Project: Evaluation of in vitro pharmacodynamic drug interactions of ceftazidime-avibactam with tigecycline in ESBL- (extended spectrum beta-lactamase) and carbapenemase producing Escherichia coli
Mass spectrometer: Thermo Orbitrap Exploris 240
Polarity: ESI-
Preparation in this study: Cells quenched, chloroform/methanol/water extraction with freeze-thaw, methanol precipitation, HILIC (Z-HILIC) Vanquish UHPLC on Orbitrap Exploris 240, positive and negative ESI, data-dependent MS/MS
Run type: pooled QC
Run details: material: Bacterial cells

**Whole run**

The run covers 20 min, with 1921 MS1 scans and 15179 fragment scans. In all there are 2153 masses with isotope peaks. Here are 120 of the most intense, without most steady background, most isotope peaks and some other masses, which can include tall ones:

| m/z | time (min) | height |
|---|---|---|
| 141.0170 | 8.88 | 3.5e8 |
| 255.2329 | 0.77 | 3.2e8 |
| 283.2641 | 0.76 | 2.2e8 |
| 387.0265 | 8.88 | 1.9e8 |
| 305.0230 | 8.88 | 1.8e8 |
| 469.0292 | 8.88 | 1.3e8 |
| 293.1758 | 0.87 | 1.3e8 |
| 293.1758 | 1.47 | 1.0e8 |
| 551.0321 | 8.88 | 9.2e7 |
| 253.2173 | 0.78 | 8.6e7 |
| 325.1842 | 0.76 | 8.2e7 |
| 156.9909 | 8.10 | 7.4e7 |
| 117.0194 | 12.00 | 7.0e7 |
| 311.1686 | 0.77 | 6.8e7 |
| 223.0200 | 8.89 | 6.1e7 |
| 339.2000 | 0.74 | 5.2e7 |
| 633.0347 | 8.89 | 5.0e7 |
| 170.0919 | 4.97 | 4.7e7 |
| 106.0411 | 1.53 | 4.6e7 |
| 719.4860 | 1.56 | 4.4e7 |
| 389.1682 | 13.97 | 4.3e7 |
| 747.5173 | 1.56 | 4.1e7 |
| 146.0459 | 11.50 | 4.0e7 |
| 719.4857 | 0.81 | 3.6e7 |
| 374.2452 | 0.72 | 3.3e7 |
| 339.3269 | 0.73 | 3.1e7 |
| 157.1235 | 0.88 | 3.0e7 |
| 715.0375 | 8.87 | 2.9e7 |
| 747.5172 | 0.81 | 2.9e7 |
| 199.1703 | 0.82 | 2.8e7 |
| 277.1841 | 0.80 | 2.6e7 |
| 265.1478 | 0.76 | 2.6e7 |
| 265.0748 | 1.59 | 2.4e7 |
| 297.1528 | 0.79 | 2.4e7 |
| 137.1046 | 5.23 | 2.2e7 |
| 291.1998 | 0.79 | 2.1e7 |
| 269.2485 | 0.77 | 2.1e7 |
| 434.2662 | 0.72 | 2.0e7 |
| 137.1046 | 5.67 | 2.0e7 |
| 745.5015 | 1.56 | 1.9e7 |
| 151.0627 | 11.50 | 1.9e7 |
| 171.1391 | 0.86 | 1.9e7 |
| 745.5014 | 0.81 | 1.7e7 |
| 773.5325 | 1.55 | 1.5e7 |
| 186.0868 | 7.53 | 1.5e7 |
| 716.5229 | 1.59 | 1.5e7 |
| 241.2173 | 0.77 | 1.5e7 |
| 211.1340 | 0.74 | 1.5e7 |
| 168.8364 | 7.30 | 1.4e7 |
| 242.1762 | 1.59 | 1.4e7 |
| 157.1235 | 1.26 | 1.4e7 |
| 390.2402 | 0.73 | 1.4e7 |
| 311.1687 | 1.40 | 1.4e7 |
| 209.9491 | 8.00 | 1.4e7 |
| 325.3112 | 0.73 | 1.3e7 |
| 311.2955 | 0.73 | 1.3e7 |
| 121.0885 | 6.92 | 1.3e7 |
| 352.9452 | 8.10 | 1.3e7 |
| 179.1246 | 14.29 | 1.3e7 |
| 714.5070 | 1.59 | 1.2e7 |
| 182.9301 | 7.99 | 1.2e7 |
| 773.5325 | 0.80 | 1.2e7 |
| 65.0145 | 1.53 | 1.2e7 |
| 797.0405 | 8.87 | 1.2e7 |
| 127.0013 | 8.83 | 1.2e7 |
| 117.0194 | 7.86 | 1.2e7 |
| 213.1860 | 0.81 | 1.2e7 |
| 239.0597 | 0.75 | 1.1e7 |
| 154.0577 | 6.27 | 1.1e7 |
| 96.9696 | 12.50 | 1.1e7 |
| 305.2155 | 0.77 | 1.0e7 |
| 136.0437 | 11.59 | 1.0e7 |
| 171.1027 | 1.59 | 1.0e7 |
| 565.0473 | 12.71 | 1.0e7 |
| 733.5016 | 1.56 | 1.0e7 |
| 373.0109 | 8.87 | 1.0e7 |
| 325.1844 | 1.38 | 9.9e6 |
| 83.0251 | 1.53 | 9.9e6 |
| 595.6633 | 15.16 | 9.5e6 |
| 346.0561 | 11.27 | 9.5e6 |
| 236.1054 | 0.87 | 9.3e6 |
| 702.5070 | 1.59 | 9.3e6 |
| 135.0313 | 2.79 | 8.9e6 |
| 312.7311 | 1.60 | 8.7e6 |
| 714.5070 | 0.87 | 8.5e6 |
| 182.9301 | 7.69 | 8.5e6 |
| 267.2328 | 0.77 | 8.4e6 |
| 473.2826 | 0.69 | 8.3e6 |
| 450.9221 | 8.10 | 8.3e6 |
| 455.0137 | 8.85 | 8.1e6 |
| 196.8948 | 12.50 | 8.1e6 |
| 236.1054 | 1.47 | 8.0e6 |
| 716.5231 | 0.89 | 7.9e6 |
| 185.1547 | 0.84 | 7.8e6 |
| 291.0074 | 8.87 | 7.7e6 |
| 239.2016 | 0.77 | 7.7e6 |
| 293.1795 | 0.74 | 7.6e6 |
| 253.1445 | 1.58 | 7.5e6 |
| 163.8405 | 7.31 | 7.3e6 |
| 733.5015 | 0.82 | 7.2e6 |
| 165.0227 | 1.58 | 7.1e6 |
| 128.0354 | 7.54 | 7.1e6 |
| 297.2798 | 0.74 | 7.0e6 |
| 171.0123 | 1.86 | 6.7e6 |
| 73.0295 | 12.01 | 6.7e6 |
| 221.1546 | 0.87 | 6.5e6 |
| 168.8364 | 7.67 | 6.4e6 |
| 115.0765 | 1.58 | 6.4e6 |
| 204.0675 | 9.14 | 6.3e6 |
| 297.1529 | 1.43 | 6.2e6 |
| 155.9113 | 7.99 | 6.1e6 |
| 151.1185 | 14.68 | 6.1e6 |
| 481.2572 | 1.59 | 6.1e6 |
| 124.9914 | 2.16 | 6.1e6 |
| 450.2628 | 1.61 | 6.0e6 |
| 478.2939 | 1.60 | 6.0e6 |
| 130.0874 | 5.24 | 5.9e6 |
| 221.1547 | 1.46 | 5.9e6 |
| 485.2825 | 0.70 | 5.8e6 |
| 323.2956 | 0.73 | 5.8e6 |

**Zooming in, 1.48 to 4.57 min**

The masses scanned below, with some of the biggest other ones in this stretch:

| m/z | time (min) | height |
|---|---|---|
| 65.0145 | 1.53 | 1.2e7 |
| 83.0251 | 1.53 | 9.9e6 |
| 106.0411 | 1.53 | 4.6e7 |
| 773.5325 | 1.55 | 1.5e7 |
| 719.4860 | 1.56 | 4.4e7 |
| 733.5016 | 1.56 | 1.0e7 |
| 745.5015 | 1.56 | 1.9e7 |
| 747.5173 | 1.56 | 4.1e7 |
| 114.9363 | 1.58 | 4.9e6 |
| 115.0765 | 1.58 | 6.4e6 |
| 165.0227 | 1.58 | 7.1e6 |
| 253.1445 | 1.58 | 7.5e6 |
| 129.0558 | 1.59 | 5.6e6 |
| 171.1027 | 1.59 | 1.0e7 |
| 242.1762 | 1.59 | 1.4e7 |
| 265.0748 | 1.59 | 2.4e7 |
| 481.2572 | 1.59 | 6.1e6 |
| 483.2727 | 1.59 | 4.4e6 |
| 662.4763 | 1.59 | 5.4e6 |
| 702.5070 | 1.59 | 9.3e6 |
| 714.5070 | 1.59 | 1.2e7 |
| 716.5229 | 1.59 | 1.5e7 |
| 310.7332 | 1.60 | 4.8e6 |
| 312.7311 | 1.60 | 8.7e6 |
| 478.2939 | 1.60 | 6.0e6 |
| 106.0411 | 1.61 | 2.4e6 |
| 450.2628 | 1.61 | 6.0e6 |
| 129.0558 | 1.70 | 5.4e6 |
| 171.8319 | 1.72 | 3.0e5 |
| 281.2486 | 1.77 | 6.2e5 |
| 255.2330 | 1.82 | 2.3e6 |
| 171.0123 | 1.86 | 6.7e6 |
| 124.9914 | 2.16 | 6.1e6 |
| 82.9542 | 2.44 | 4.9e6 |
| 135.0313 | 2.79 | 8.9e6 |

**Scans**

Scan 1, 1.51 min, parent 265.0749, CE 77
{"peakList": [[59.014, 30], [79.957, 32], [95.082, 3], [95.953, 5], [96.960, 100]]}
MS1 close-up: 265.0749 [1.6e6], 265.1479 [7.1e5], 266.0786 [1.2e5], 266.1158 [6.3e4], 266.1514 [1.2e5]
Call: Ion formula probably C10H17O6S-.
Annotated peaks:
m/z 96.960 HO4S-
m/z 59.014 C2H3O2-

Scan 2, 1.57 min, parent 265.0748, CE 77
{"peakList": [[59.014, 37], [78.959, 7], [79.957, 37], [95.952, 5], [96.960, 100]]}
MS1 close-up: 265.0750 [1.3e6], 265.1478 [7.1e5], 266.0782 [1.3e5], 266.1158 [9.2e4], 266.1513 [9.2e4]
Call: Ion formula probably C10H17O6S-.
Annotated peaks:
m/z 96.960 HO4S-
m/z 59.014 C2H3O2-

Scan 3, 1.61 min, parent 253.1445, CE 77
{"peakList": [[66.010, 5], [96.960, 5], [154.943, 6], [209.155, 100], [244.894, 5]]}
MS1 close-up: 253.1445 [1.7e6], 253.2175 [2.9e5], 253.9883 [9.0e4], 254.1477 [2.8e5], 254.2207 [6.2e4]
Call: [M-H]- of C14H22O4; best candidate, uncertain: C=C1C(=O)OC(CCCCCCCC)C1C(=O)O.
Annotated peaks:
m/z 209.155 C13H21O2-
Ranked candidates for C14H22O4 [M-H]-:
C=C1C(=O)OC(CCCCCCCC)C1C(=O)O, p=60%
not listed, p=40%

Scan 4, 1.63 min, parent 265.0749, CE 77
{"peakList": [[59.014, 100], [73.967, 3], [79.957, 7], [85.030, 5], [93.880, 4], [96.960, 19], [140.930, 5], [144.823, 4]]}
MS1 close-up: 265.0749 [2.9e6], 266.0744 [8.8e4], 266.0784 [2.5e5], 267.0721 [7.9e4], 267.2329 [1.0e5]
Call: Ion C10H17O6S-, likely [M-H]- of C10H18O6S; structure open. This scan alone may not settle the call.
Annotated peaks:
m/z 96.960 HO4S-
m/z 85.030 C4H5O2-
m/z 59.014 C2H3O2-

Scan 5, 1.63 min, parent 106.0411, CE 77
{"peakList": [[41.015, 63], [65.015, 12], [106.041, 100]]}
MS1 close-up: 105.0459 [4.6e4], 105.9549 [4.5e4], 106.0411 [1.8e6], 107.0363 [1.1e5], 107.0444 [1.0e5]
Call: Ion C5H4N3-, likely [M-H]- of C5H5N3; structure open.
Annotated peaks:
m/z 106.041 C5H4N3- precursor
m/z 65.015 C3HN2-
Ranked candidates for C5H5N3 [M-H]-:
5-ethynyl-1H-imidazol-2-amine, C#Cc1cnc(N)[nH]1, p=11%
CC(CC#N)=NC#N (in silico), p=4%
not listed, p=85%

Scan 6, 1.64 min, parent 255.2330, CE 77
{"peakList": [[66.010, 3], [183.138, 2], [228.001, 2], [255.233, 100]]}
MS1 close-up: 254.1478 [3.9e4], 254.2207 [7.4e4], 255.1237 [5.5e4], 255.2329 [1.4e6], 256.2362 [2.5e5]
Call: The ion is C16H31O2-. Possibly formed in the source.

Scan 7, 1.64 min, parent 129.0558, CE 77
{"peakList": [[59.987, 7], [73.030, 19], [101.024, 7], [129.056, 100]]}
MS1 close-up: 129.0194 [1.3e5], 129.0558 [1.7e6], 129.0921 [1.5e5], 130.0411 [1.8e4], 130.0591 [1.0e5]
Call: Ion C6H9O3-, likely [M-H]- of C6H10O3; structure open.
Annotated peaks:
m/z 129.056 C6H9O3- precursor
m/z 101.024 C4H5O3-
m/z 73.030 C3H5O2-
Ranked candidates for C6H10O3 [M-H]-:
Propionic anhydride, CCC(=O)OC(=O)CC, p=11%
not listed, p=89%

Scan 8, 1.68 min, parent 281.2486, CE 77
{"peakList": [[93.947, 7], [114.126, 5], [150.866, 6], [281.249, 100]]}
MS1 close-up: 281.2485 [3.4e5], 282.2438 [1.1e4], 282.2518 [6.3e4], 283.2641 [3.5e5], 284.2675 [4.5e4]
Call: The ion is C18H33O2-. Possibly formed in the source.

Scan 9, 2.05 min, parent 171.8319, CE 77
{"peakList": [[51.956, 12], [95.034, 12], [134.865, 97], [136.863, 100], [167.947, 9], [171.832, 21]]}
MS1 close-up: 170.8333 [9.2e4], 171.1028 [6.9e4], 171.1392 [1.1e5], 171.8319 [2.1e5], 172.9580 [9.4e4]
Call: Reads as inorganic or metal-containing ion. This scan alone may not settle the call.

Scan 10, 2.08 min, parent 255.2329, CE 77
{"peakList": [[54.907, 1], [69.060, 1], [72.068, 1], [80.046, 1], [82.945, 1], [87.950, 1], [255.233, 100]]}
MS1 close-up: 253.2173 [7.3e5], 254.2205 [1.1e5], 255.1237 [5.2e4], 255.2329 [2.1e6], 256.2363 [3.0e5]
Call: Ion formula probably C16H31O2-. Possibly formed in the source.

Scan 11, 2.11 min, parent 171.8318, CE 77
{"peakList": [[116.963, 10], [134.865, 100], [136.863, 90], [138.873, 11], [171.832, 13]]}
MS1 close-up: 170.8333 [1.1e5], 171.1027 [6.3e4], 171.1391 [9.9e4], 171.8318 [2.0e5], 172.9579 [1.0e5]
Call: Reads as inorganic or metal-containing ion. This scan alone may not settle the call.

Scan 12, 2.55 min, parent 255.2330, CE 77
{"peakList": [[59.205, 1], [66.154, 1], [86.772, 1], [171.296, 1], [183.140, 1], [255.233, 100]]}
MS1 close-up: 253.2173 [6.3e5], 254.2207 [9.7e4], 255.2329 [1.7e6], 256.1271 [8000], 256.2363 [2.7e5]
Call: The ion is C16H31O2-. This scan alone may not settle the call.

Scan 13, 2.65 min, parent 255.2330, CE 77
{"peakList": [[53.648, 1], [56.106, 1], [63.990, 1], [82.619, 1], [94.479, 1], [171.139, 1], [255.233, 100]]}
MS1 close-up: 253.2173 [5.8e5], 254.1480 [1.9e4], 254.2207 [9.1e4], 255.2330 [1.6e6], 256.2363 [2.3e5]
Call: The ion is C16H31O2-. This scan alone may not settle the call.

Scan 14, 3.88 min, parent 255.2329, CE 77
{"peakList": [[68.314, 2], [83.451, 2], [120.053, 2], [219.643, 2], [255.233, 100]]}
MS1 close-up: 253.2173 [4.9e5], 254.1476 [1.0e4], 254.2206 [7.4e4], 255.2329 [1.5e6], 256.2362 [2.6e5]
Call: The ion is C16H31O2-. This scan alone may not settle the call.

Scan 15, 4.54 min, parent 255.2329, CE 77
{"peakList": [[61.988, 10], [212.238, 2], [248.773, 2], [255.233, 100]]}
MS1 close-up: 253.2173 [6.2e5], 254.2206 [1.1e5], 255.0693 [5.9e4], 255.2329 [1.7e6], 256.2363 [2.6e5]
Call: The ion is C16H31O2-.

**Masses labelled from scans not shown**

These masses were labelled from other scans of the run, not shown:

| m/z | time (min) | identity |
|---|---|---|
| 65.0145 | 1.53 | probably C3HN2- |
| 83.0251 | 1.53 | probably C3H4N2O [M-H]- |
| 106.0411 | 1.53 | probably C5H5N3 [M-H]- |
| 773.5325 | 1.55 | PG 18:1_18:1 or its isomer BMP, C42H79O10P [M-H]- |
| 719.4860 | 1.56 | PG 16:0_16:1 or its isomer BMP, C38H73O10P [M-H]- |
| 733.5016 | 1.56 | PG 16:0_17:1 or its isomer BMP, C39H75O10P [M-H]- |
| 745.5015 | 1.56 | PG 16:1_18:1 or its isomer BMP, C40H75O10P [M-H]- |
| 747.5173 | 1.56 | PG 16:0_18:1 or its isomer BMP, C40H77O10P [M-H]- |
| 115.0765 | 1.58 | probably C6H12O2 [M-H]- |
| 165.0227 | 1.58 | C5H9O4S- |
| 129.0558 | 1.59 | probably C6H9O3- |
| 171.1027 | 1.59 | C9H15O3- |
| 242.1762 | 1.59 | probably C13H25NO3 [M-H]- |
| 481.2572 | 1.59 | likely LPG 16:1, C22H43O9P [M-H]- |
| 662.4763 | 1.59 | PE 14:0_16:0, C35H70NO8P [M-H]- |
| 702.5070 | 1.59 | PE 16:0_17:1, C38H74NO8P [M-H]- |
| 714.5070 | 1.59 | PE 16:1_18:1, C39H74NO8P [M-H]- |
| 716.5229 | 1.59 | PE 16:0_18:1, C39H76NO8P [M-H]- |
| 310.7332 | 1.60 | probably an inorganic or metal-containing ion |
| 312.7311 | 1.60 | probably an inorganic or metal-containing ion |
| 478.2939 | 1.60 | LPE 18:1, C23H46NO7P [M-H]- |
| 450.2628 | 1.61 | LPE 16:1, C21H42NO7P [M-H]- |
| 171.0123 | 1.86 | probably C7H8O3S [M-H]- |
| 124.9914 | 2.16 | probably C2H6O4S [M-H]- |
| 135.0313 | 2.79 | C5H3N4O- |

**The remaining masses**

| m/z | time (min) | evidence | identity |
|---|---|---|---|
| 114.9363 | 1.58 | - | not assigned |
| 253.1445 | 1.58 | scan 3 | tentatively C=C1C(=O)OC(CCCCCCCC)C1C(=O)O, C14H22O4 [M-H]- |
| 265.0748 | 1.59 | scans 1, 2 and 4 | probably C10H18O6S [M-H]- |
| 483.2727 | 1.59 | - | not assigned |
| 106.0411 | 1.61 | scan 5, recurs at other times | probably C5H5N3 [M-H]- (perhaps background, or a peak's tail) |
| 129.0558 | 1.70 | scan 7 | probably C6H10O3 [M-H]- |
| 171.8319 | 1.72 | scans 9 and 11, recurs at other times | probably an inorganic or metal-containing ion (perhaps background, or a peak's tail) |
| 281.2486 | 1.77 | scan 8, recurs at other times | probably C18H33O2- (perhaps background, or a peak's tail) |
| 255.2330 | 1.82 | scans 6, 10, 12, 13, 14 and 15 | probably C16H31O2- |
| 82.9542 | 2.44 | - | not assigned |